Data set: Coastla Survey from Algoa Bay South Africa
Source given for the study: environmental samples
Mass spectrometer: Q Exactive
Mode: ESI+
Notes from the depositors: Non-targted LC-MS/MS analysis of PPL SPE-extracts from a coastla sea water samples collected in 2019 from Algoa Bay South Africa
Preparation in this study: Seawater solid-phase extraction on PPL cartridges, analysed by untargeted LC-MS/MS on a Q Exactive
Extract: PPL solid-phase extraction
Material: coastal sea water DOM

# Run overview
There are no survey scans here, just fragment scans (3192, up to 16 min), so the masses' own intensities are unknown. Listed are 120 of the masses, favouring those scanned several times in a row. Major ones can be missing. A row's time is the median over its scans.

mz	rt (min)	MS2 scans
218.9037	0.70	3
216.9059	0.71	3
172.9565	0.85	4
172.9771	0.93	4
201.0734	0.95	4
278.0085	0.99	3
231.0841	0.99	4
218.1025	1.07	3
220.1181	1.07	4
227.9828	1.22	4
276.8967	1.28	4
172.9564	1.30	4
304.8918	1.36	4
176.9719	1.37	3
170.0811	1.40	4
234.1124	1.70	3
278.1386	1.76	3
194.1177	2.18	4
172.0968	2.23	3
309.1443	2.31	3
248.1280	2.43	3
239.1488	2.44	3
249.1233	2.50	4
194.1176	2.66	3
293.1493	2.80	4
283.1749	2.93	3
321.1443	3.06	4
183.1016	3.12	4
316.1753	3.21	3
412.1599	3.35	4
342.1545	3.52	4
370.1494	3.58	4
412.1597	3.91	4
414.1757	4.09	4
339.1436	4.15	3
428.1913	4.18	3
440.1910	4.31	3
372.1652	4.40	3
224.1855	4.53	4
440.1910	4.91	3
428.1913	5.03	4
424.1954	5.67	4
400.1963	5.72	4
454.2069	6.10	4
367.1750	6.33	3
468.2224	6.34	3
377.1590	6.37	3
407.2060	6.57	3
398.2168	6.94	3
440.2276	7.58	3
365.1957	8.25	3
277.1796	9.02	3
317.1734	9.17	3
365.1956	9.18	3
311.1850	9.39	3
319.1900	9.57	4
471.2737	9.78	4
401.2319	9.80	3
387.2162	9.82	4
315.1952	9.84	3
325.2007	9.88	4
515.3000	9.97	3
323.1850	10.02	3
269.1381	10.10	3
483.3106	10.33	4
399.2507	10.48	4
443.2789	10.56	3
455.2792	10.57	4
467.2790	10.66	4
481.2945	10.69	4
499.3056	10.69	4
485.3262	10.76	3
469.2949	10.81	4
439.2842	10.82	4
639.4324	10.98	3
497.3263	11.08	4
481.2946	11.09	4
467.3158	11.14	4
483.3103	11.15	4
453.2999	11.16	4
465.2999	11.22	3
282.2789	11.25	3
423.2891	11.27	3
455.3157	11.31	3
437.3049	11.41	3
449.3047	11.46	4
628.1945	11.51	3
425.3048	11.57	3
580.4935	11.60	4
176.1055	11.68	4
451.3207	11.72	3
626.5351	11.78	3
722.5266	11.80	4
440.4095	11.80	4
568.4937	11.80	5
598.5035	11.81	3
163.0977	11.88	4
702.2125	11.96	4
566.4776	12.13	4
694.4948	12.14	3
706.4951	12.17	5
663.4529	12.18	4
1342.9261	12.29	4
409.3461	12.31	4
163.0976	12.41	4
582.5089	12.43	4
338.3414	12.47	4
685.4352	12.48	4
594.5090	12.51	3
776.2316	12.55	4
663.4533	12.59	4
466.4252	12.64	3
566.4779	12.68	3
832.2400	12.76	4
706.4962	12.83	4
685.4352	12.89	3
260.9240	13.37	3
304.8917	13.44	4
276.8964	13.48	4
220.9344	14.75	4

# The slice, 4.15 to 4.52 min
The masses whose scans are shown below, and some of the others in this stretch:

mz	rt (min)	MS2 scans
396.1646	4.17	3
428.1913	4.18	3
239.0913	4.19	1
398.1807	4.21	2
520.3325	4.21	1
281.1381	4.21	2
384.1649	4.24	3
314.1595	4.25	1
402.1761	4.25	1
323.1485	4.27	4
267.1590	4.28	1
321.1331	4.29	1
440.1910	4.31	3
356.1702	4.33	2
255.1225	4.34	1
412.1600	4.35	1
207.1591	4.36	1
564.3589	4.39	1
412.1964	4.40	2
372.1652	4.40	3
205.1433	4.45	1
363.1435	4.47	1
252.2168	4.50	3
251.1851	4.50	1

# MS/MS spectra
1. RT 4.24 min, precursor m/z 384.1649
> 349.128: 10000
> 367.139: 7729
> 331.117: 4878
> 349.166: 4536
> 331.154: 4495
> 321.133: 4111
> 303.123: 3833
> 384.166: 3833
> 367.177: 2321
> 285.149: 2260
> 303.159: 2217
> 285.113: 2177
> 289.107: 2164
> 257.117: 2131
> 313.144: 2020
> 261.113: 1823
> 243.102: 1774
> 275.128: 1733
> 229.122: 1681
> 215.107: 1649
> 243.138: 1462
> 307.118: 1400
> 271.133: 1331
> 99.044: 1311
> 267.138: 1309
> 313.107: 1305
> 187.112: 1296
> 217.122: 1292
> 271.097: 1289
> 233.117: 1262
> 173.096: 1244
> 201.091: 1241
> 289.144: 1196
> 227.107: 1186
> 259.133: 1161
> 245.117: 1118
Likely formula C18H22O8 ([M+NH4]+, ion C18H26NO8+).
Annotated peaks: 99.044 = C5H7O2+ | 201.091 = C13H13O2+ (loss of C5H13NO6) | 215.107 = C14H15O2+ (loss of C4H11NO6) | 217.122 = C14H17O2+ (loss of C4H9NO6) | 227.107 = C15H15O2+ | 229.122 = C15H17O2+ (loss of C3H9NO6) | 233.117 = C14H17O3+ (loss of C4H9NO5) | 243.102 = C15H15O3+ | 243.138 = C16H19O2+ (loss of C2H7NO6) | 245.117 = C15H17O3+ (loss of C3H9NO5) | 257.117 = C16H17O3+ | 259.133 = C16H19O3+ (loss of C2H7NO5) | 261.113 = C15H17O4+ (loss of C3H9NO4) | 271.097 = C16H15O4+ | 271.133 = C17H19O3+ | 275.128 = C16H19O4+ (loss of C2H7NO4) | 285.113 = C17H17O4+ | 289.107 = C16H17O5+ | 289.144 = C17H21O4+ (loss of CH5NO4) | 303.123 = C17H19O5+ | 307.118 = C16H19O6+ (loss of C2H7NO2) | 313.107 = C18H17O5+ | 321.133 = C17H21O6+ (loss of CH5NO2) | 331.117 = C18H19O6+ (loss of 2 H2O + NH3) | 349.128 = C18H21O7+ (loss of H2O + NH3) | 367.139 = C18H23O8+ (loss of NH3) | 384.166 = C18H26NO8+ precursor

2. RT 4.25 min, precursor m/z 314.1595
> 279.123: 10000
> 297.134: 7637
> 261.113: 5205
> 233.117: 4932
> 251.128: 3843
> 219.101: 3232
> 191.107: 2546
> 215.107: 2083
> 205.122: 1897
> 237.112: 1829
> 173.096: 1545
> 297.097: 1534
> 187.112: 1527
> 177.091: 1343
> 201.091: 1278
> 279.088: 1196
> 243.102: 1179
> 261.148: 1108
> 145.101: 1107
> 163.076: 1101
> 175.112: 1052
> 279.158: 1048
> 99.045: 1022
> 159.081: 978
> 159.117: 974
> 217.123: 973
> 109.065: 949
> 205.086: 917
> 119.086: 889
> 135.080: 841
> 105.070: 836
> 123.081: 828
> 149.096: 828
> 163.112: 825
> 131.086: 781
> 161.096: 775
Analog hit: Ambrosic acid | C=C(C(=O)O)C1CC2(C)C(=O)CCC23OC1CC3C | [M+NH4]+ | delta +31.9898 | +O2. (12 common, 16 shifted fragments) That gives C15H20O6 ([M+NH4]+). The formula is firmer than the structure.
Annotated peaks: 99.045 = C5H7O2+ | 105.070 = C8H9+ | 109.065 = C7H9O+ | 119.086 = C9H11+ (loss of C6H13NO6) | 131.086 = C10H11+ (loss of C5H13NO6) | 159.081 = C11H11O+ | 163.076 = C10H11O2+ (loss of C5H13NO4) | 177.091 = C11H13O2+ (loss of C4H11NO4) | 191.107 = C12H15O2+ (loss of C3H9NO4) | 201.091 = C13H13O2+ | 205.086 = C12H13O3+ | 205.122 = C13H17O2+ (loss of C2H7NO4) | 215.107 = C14H15O2+ | 217.123 = C14H17O2+ | 219.101 = C13H15O3+ | 233.117 = C14H17O3+ | 243.102 = C15H15O3+ | 251.128 = C14H19O4+ (loss of CH5NO2) | 261.113 = C15H17O4+ (loss of 2 H2O + NH3) | 279.123 = C15H19O5+ (loss of H2O + NH3) | 297.134 = C15H21O6+ (loss of NH3)

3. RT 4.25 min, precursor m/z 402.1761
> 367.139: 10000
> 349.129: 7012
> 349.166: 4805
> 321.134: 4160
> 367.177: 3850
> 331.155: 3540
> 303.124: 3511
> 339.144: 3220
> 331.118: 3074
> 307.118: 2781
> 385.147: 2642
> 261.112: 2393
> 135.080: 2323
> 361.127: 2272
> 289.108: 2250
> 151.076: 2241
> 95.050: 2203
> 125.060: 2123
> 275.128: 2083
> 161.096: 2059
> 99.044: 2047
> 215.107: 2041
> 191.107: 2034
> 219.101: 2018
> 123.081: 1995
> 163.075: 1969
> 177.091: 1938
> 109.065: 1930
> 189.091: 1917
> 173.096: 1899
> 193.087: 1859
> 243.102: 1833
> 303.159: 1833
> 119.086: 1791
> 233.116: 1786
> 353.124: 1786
Likely formula C18H24O9 ([M+NH4]+, ion C18H28NO9+).
Annotated peaks: 95.050 = C6H7O+ | 99.044 = C5H7O2+ | 109.065 = C7H9O+ | 119.086 = C9H11+ | 125.060 = C7H9O2+ | 151.076 = C9H11O2+ | 163.075 = C10H11O2+ | 177.091 = C11H13O2+ | 189.091 = C12H13O2+ | 191.107 = C12H15O2+ | 193.087 = C11H13O3+ | 215.107 = C14H15O2+ | 219.101 = C13H15O3+ (loss of C5H13NO6) | 233.116 = C14H17O3+ (loss of C4H11NO6) | 243.102 = C15H15O3+ | 261.112 = C15H17O4+ | 275.128 = C16H19O4+ | 289.108 = C16H17O5+ | 303.124 = C17H19O5+ | 307.118 = C16H19O6+ | 321.134 = C17H21O6+ | 331.118 = C18H19O6+ | 339.144 = C17H23O7+ (loss of CH5NO2) | 349.129 = C18H21O7+ (loss of 2 H2O + NH3) | 367.139 = C18H23O8+ (loss of H2O + NH3)

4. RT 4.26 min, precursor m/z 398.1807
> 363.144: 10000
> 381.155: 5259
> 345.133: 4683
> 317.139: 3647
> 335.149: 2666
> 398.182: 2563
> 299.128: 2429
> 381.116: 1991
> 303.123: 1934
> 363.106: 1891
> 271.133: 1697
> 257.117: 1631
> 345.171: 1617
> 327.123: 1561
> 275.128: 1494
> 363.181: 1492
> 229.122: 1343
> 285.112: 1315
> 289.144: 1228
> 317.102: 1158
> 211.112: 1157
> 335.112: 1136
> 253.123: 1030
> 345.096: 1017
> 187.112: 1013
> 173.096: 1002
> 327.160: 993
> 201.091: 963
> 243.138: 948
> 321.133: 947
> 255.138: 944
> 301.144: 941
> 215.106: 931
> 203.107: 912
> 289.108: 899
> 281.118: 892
Likely formula C19H24O8 ([M+NH4]+, ion C19H28NO8+).
Annotated peaks: 201.091 = C13H13O2+ (loss of C6H15NO6) | 203.107 = C13H15O2+ (loss of C6H13NO6) | 211.112 = C15H15O+ | 215.106 = C14H15O2+ (loss of C5H13NO6) | 229.122 = C15H17O2+ (loss of C4H11NO6) | 243.138 = C16H19O2+ (loss of C3H9NO6) | 253.123 = C17H17O2+ | 255.138 = C17H19O2+ | 257.117 = C16H17O3+ | 271.133 = C17H19O3+ | 275.128 = C16H19O4+ (loss of C3H9NO4) | 281.118 = C18H17O3+ | 285.112 = C17H17O4+ | 289.108 = C16H17O5+ | 289.144 = C17H21O4+ (loss of C2H7NO4) | 299.128 = C18H19O4+ | 301.144 = C18H21O4+ | 303.123 = C17H19O5+ | 317.102 = C17H17O6+ | 317.139 = C18H21O5+ | 321.133 = C17H21O6+ (loss of C2H7NO2) | 327.123 = C19H19O5+ | 335.112 = C17H19O7+ | 335.149 = C18H23O6+ (loss of CH5NO2) | 345.133 = C19H21O6+ (loss of 2 H2O + NH3) | 363.144 = C19H23O7+ (loss of H2O + NH3) | 381.155 = C19H25O8+ (loss of NH3) | 398.182 = C19H28NO8+ precursor

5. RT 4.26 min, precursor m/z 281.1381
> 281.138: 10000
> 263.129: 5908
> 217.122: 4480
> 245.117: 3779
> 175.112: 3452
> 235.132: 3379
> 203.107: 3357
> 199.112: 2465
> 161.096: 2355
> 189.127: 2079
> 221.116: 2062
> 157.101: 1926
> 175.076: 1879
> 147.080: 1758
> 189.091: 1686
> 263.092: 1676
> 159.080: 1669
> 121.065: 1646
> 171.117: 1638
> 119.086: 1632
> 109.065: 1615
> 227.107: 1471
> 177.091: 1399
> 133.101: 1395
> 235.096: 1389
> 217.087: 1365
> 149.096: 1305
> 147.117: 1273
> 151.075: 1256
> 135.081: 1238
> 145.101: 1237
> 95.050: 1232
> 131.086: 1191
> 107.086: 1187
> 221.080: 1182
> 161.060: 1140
Composition C15H21O5+; not identified further.
Annotated peaks: 95.050 = C6H7O+ (loss of C9H14O4) | 107.086 = C8H11+ (loss of C7H10O5) | 109.065 = C7H9O+ (loss of C8H12O4) | 119.086 = C9H11+ (loss of C6H10O5) | 121.065 = C8H9O+ (loss of C7H12O4) | 131.086 = C10H11+ (loss of C5H10O5) | 147.080 = C10H11O+ (loss of C5H10O4) | 147.117 = C11H15+ (loss of C4H6O5) | 151.075 = C9H11O2+ (loss of C6H10O3) | 159.080 = C11H11O+ (loss of C4H10O4) | 161.060 = C10H9O2+ (loss of C5H12O3) | 171.117 = C13H15+ (loss of C2H6O5) | 175.076 = C11H11O2+ (loss of C4H10O3) | 177.091 = C11H13O2+ (loss of C4H8O3) | 189.091 = C12H13O2+ (loss of C3H8O3) | 189.127 = C13H17O+ (loss of C2H4O4) | 199.112 = C14H15O+ | 203.107 = C13H15O2+ (loss of C2H6O3) | 217.122 = C14H17O2+ (loss of CH2O2 + H2O) | 221.080 = C12H13O4+ (loss of C3H8O) | 227.107 = C15H15O2+ (loss of 3 H2O) | 235.096 = C13H15O4+ (loss of C2H6O) | 235.132 = C14H19O3+ (loss of CH2O2) | 245.117 = C15H17O3+ (loss of 2 H2O) | 263.129 = C15H19O4+ (loss of H2O) | 281.138 = C15H21O5+ precursor

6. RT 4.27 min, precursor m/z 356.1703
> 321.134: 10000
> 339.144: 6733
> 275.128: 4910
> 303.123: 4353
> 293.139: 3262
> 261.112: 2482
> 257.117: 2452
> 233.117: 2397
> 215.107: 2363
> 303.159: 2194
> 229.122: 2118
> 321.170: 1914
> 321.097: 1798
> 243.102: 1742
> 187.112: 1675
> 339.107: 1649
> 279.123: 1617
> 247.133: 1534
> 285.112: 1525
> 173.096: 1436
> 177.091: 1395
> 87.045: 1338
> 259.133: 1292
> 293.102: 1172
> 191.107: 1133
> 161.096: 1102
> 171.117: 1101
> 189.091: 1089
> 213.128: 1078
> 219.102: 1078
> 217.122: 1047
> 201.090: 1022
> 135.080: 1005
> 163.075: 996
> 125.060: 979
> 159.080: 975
Likely formula C17H22O7 ([M+NH4]+, ion C17H26NO7+).
Annotated peaks: 87.045 = C4H7O2+ | 125.060 = C7H9O2+ | 159.080 = C11H11O+ (loss of C6H15NO6) | 163.075 = C10H11O2+ (loss of C7H15NO5) | 171.117 = C13H15+ (loss of C4H11NO7) | 177.091 = C11H13O2+ (loss of C6H13NO5) | 189.091 = C12H13O2+ (loss of C5H13NO5) | 191.107 = C12H15O2+ (loss of C5H11NO5) | 213.128 = C15H17O+ | 215.107 = C14H15O2+ | 217.122 = C14H17O2+ (loss of C3H9NO5) | 219.102 = C13H15O3+ (loss of C4H11NO4) | 229.122 = C15H17O2+ | 233.117 = C14H17O3+ (loss of C3H9NO4) | 243.102 = C15H15O3+ | 247.133 = C15H19O3+ (loss of C2H7NO4) | 257.117 = C16H17O3+ | 259.133 = C16H19O3+ | 261.112 = C15H17O4+ | 275.128 = C16H19O4+ | 279.123 = C15H19O5+ (loss of C2H7NO2) | 285.112 = C17H17O4+ | 293.102 = C15H17O6+ | 293.139 = C16H21O5+ (loss of CH5NO2) | 303.123 = C17H19O5+ (loss of 2 H2O + NH3) | 321.134 = C17H21O6+ (loss of H2O + NH3) | 339.144 = C17H23O7+ (loss of NH3)

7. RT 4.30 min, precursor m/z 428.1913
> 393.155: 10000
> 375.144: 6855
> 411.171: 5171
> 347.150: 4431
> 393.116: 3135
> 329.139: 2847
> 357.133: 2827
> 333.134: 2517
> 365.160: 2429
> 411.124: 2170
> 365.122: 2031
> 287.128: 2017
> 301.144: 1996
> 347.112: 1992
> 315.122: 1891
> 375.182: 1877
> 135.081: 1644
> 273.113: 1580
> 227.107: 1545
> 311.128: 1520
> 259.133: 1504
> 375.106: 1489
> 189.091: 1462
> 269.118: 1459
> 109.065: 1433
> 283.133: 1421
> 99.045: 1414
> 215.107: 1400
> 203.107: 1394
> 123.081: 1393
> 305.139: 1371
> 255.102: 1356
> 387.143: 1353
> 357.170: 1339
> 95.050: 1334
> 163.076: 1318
Likely formula C20H26O9 ([M+NH4]+, ion C20H30NO9+).
Annotated peaks: 95.050 = C6H7O+ | 99.045 = C5H7O2+ | 109.065 = C7H9O+ | 163.076 = C10H11O2+ | 189.091 = C12H13O2+ | 203.107 = C13H15O2+ | 215.107 = C14H15O2+ | 227.107 = C15H15O2+ | 259.133 = C16H19O3+ (loss of C4H11NO6) | 269.118 = C17H17O3+ | 283.133 = C18H19O3+ | 287.128 = C17H19O4+ | 301.144 = C18H21O4+ | 305.139 = C17H21O5+ (loss of C3H9NO4) | 311.128 = C19H19O4+ | 315.122 = C18H19O5+ | 329.139 = C19H21O5+ | 333.134 = C18H21O6+ | 347.112 = C18H19O7+ | 347.150 = C19H23O6+ | 357.133 = C20H21O6+ | 365.122 = C18H21O8+ | 365.160 = C19H25O7+ (loss of CH5NO2) | 375.144 = C20H23O7+ (loss of 2 H2O + NH3) | 393.155 = C20H25O8+ (loss of H2O + NH3)

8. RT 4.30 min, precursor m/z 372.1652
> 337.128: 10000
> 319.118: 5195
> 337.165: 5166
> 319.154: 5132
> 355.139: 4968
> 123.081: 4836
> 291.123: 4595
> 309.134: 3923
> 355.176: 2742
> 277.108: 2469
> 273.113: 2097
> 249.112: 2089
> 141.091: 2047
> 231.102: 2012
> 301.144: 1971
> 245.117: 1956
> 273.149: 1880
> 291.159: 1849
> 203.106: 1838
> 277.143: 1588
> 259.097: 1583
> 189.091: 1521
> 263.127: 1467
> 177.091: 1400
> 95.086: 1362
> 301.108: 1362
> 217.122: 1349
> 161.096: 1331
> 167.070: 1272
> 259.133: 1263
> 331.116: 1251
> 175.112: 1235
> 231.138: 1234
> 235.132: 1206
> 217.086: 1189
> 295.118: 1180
Likely formula C17H22O8 ([M+NH4]+, ion C17H26NO8+).
Annotated peaks: 95.086 = C7H11+ | 141.091 = C8H13O2+ | 167.070 = C9H11O3+ | 177.091 = C11H13O2+ (loss of C6H13NO6) | 189.091 = C12H13O2+ (loss of C5H13NO6) | 203.106 = C13H15O2+ (loss of C4H11NO6) | 217.122 = C14H17O2+ (loss of C3H9NO6) | 231.102 = C14H15O3+ | 231.138 = C15H19O2+ (loss of C2H7NO6) | 235.132 = C14H19O3+ (loss of C3H7NO5) | 245.117 = C15H17O3+ | 249.112 = C14H17O4+ (loss of C3H9NO4) | 259.097 = C15H15O4+ | 259.133 = C16H19O3+ | 263.127 = C15H19O4+ (loss of C2H7NO4) | 273.113 = C16H17O4+ | 277.108 = C15H17O5+ | 277.143 = C16H21O4+ (loss of CH5NO4) | 291.123 = C16H19O5+ | 295.118 = C15H19O6+ (loss of C2H7NO2) | 301.108 = C17H17O5+ | 309.134 = C16H21O6+ (loss of CH5NO2) | 319.118 = C17H19O6+ (loss of 2 H2O + NH3) | 337.128 = C17H21O7+ (loss of H2O + NH3) | 355.139 = C17H23O8+ (loss of NH3)

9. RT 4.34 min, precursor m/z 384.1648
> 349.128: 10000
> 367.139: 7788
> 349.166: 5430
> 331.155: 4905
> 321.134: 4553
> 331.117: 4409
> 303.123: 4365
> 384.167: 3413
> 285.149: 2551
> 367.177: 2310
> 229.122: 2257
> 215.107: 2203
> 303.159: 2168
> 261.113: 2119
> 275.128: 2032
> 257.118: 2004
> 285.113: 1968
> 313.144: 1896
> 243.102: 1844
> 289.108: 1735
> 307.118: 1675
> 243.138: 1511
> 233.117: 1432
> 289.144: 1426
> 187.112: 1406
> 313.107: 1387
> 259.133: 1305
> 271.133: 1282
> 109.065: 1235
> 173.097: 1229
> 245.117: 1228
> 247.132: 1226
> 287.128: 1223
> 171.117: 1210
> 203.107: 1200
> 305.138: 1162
Likely formula C18H22O8 ([M+NH4]+, ion C18H26NO8+).
Annotated peaks: 109.065 = C7H9O+ | 171.117 = C13H15+ | 203.107 = C13H15O2+ (loss of C5H11NO6) | 215.107 = C14H15O2+ (loss of C4H11NO6) | 229.122 = C15H17O2+ (loss of C3H9NO6) | 233.117 = C14H17O3+ (loss of C4H9NO5) | 243.102 = C15H15O3+ | 243.138 = C16H19O2+ (loss of C2H7NO6) | 245.117 = C15H17O3+ (loss of C3H9NO5) | 247.132 = C15H19O3+ (loss of C3H7NO5) | 257.118 = C16H17O3+ | 259.133 = C16H19O3+ (loss of C2H7NO5) | 261.113 = C15H17O4+ (loss of C3H9NO4) | 271.133 = C17H19O3+ | 275.128 = C16H19O4+ (loss of C2H7NO4) | 285.113 = C17H17O4+ | 287.128 = C17H19O4+ | 289.108 = C16H17O5+ | 289.144 = C17H21O4+ (loss of CH5NO4) | 303.123 = C17H19O5+ | 305.138 = C17H21O5+ (loss of CH5NO3) | 307.118 = C16H19O6+ (loss of C2H7NO2) | 313.107 = C18H17O5+ | 321.134 = C17H21O6+ (loss of CH5NO2) | 331.117 = C18H19O6+ (loss of 2 H2O + NH3) | 349.128 = C18H21O7+ (loss of H2O + NH3) | 367.139 = C18H23O8+ (loss of NH3) | 384.167 = C18H26NO8+ precursor

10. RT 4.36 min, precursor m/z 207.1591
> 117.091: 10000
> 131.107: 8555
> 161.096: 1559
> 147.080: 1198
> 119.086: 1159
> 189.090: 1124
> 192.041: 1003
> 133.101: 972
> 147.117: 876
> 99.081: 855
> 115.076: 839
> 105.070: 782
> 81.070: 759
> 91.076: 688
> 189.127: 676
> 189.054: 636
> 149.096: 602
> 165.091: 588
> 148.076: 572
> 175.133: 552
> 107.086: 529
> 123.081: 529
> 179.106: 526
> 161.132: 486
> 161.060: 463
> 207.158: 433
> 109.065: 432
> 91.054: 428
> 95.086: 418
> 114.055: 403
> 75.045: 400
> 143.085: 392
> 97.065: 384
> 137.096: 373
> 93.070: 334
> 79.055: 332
Likely formula C10H22O4 ([M+H]+, ion C10H23O4+).
Annotated peaks: 75.045 = C3H7O2+ (loss of C7H16O2) | 81.070 = C6H9+ | 91.054 = C7H7+ | 91.076 = C4H11O2+ (loss of C6H12O2) | 95.086 = C7H11+ | 99.081 = C6H11O+ | 105.070 = C8H9+ | 107.086 = C8H11+ | 109.065 = C7H9O+ | 117.091 = C6H13O2+ (loss of C4H10O2) | 119.086 = C9H11+ | 131.107 = C7H15O2+ (loss of C3H8O2) | 175.133 = C9H19O3+ (loss of CH4O) | 207.158 = C10H23O4+ precursor

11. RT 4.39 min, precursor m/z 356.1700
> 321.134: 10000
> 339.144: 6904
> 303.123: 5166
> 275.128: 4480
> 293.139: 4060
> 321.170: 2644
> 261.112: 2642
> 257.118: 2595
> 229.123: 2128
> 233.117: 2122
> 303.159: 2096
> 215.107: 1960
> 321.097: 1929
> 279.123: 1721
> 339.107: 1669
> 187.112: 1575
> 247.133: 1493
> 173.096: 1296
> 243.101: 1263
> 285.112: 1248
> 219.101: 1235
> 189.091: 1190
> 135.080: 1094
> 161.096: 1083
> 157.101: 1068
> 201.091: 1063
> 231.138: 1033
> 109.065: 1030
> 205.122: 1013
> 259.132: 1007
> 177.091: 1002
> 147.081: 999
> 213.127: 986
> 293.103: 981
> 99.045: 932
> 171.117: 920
Likely formula C17H22O7 ([M+NH4]+, ion C17H26NO7+).
Annotated peaks: 99.045 = C5H7O2+ | 109.065 = C7H9O+ | 147.081 = C10H11O+ | 171.117 = C13H15+ (loss of C4H11NO7) | 177.091 = C11H13O2+ (loss of C6H13NO5) | 189.091 = C12H13O2+ (loss of C5H13NO5) | 205.122 = C13H17O2+ (loss of C4H9NO5) | 213.127 = C15H17O+ | 215.107 = C14H15O2+ | 219.101 = C13H15O3+ (loss of C4H11NO4) | 229.123 = C15H17O2+ | 231.138 = C15H19O2+ (loss of C2H7NO5) | 233.117 = C14H17O3+ (loss of C3H9NO4) | 243.101 = C15H15O3+ | 247.133 = C15H19O3+ (loss of C2H7NO4) | 257.118 = C16H17O3+ | 259.132 = C16H19O3+ | 261.112 = C15H17O4+ | 275.128 = C16H19O4+ | 279.123 = C15H19O5+ (loss of C2H7NO2) | 285.112 = C17H17O4+ | 293.103 = C15H17O6+ | 293.139 = C16H21O5+ (loss of CH5NO2) | 303.123 = C17H19O5+ (loss of 2 H2O + NH3) | 321.134 = C17H21O6+ (loss of H2O + NH3) | 339.144 = C17H23O7+ (loss of NH3)

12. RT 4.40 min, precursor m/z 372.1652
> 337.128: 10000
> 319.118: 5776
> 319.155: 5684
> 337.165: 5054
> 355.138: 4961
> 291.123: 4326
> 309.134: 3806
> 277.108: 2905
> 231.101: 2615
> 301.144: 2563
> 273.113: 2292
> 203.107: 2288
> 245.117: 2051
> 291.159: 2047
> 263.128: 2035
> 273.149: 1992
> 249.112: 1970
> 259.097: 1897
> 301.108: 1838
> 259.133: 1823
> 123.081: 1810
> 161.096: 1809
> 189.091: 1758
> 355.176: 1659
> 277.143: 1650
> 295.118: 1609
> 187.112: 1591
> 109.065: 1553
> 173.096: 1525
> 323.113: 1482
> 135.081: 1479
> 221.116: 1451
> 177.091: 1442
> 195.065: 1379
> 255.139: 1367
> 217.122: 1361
Likely formula C17H22O8 ([M+NH4]+, ion C17H26NO8+).
Annotated peaks: 109.065 = C7H9O+ | 177.091 = C11H13O2+ (loss of C6H13NO6) | 189.091 = C12H13O2+ (loss of C5H13NO6) | 195.065 = C10H11O4+ (loss of C7H15NO4) | 203.107 = C13H15O2+ (loss of C4H11NO6) | 217.122 = C14H17O2+ (loss of C3H9NO6) | 221.116 = C13H17O3+ (loss of C4H9NO5) | 231.101 = C14H15O3+ | 245.117 = C15H17O3+ | 249.112 = C14H17O4+ (loss of C3H9NO4) | 259.097 = C15H15O4+ | 259.133 = C16H19O3+ | 263.128 = C15H19O4+ (loss of C2H7NO4) | 273.113 = C16H17O4+ | 277.108 = C15H17O5+ | 277.143 = C16H21O4+ (loss of CH5NO4) | 291.123 = C16H19O5+ | 295.118 = C15H19O6+ (loss of C2H7NO2) | 301.108 = C17H17O5+ | 309.134 = C16H21O6+ (loss of CH5NO2) | 319.118 = C17H19O6+ (loss of 2 H2O + NH3) | 323.113 = C16H19O7+ | 337.128 = C17H21O7+ (loss of H2O + NH3) | 355.138 = C17H23O8+ (loss of NH3)

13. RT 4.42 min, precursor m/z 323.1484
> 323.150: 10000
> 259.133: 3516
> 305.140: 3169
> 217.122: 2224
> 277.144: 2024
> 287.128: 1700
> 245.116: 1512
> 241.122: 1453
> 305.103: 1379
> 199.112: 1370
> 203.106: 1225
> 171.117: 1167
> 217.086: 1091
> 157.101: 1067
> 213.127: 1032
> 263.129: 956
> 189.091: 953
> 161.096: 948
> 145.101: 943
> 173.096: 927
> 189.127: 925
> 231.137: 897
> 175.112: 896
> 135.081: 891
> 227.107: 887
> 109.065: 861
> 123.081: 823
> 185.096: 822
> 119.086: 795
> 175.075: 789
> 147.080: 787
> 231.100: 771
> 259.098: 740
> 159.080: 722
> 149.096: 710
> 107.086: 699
Composition C17H23O6+; not identified further.
Annotated peaks: 107.086 = C8H11+ | 109.065 = C7H9O+ | 119.086 = C9H11+ | 147.080 = C10H11O+ (loss of C7H12O5) | 159.080 = C11H11O+ (loss of C6H12O5) | 171.117 = C13H15+ (loss of C4H8O6) | 175.075 = C11H11O2+ (loss of C6H12O4) | 185.096 = C13H13O+ (loss of C4H10O5) | 189.091 = C12H13O2+ (loss of C5H10O4) | 189.127 = C13H17O+ (loss of C4H6O5) | 199.112 = C14H15O+ (loss of C3H8O5) | 203.106 = C13H15O2+ (loss of C4H8O4) | 213.127 = C15H17O+ (loss of C2H6O5) | 217.086 = C13H13O3+ (loss of C4H10O3) | 217.122 = C14H17O2+ (loss of C3H6O4) | 227.107 = C15H15O2+ | 231.137 = C15H19O2+ (loss of C2H4O4) | 241.122 = C16H17O2+ | 259.133 = C16H19O3+ (loss of CH2O2 + H2O) | 277.144 = C16H21O4+ (loss of CH2O2) | 287.128 = C17H19O4+ (loss of 2 H2O) | 323.150 = C17H23O6+ precursor

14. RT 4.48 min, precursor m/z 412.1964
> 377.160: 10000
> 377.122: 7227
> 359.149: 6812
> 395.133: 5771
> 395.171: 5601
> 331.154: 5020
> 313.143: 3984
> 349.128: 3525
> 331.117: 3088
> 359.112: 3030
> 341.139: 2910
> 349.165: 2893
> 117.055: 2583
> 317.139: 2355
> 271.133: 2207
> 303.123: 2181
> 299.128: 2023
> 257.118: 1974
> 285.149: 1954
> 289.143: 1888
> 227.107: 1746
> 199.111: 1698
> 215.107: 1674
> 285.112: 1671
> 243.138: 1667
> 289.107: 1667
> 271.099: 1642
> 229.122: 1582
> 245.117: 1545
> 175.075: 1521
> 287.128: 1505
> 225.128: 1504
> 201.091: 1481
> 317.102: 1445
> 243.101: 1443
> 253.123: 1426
Likely formula C20H26O8 ([M+NH4]+, ion C20H30NO8+).
Annotated peaks: 117.055 = C5H9O3+ | 175.075 = C11H11O2+ | 199.111 = C14H15O+ | 201.091 = C13H13O2+ | 215.107 = C14H15O2+ (loss of C6H15NO6) | 225.128 = C16H17O+ | 229.122 = C15H17O2+ (loss of C5H13NO6) | 243.138 = C16H19O2+ (loss of C4H11NO6) | 245.117 = C15H17O3+ (loss of C5H13NO5) | 253.123 = C17H17O2+ | 271.133 = C17H19O3+ | 285.112 = C17H17O4+ | 285.149 = C18H21O3+ | 287.128 = C17H19O4+ | 289.143 = C17H21O4+ (loss of C3H9NO4) | 299.128 = C18H19O4+ | 303.123 = C17H19O5+ | 313.143 = C19H21O4+ | 317.102 = C17H17O6+ | 317.139 = C18H21O5+ | 331.117 = C18H19O6+ | 331.154 = C19H23O5+ | 341.139 = C20H21O5+ | 349.128 = C18H21O7+ | 349.165 = C19H25O6+ (loss of CH5NO2) | 359.149 = C20H23O6+ (loss of 2 H2O + NH3) | 377.160 = C20H25O7+ (loss of H2O + NH3) | 395.171 = C20H27O8+ (loss of NH3)

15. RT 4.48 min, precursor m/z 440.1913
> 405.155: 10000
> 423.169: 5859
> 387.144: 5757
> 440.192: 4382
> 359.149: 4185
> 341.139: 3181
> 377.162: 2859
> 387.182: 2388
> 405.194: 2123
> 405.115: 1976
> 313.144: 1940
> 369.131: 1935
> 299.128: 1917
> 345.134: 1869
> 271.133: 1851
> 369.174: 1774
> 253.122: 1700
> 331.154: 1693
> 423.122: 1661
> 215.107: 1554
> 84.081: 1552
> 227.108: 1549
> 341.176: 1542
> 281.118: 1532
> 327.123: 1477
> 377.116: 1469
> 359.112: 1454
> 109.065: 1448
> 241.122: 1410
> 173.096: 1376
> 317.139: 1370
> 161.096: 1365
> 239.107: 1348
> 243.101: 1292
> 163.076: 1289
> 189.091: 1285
Likely formula C21H26O9 ([M+NH4]+, ion C21H30NO9+).
Annotated peaks: 109.065 = C7H9O+ | 163.076 = C10H11O2+ | 189.091 = C12H13O2+ | 215.107 = C14H15O2+ | 227.108 = C15H15O2+ | 239.107 = C16H15O2+ | 241.122 = C16H17O2+ (loss of C5H13NO7) | 243.101 = C15H15O3+ (loss of C6H15NO6) | 271.133 = C17H19O3+ (loss of C4H11NO6) | 281.118 = C18H17O3+ | 299.128 = C18H19O4+ | 313.144 = C19H21O4+ | 317.139 = C18H21O5+ (loss of C3H9NO4) | 327.123 = C19H19O5+ | 331.154 = C19H23O5+ (loss of C2H7NO4) | 341.139 = C20H21O5+ | 345.134 = C19H21O6+ | 359.112 = C19H19O7+ | 359.149 = C20H23O6+ | 387.144 = C21H23O7+ (loss of 2 H2O + NH3) | 405.155 = C21H25O8+ (loss of H2O + NH3) | 440.192 = C21H30NO9+ precursor

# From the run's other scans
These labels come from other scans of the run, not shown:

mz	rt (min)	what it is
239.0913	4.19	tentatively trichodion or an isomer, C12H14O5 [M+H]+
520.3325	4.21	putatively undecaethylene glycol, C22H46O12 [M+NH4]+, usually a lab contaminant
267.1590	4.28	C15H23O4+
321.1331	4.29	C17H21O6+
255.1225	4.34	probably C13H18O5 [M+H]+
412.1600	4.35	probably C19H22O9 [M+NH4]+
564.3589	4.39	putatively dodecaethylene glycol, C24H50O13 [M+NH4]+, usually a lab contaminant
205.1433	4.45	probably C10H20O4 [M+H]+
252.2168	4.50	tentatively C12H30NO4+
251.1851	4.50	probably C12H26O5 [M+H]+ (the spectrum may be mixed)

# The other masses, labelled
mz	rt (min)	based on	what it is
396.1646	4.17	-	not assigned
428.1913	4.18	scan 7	probably C20H26O9 [M+NH4]+
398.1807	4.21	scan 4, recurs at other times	probably C19H24O8 [M+NH4]+ (perhaps background, or a peak's tail)
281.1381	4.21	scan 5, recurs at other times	C15H21O5+ (perhaps background, or a peak's tail)
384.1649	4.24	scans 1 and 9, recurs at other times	probably C18H22O8 [M+NH4]+ (perhaps background, or a peak's tail)
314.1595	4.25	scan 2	probably C15H20O6 [M+NH4]+
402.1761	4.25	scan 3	probably C18H24O9 [M+NH4]+
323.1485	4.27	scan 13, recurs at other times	C17H23O6+ (perhaps background, or a peak's tail)
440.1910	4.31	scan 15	probably C21H26O9 [M+NH4]+
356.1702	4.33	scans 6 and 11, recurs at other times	probably C17H22O7 [M+NH4]+ (perhaps background, or a peak's tail)
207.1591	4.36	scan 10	probably C10H22O4 [M+H]+
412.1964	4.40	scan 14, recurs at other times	probably C20H26O8 [M+NH4]+ (perhaps background, or a peak's tail)
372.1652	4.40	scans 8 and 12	probably C17H22O8 [M+NH4]+
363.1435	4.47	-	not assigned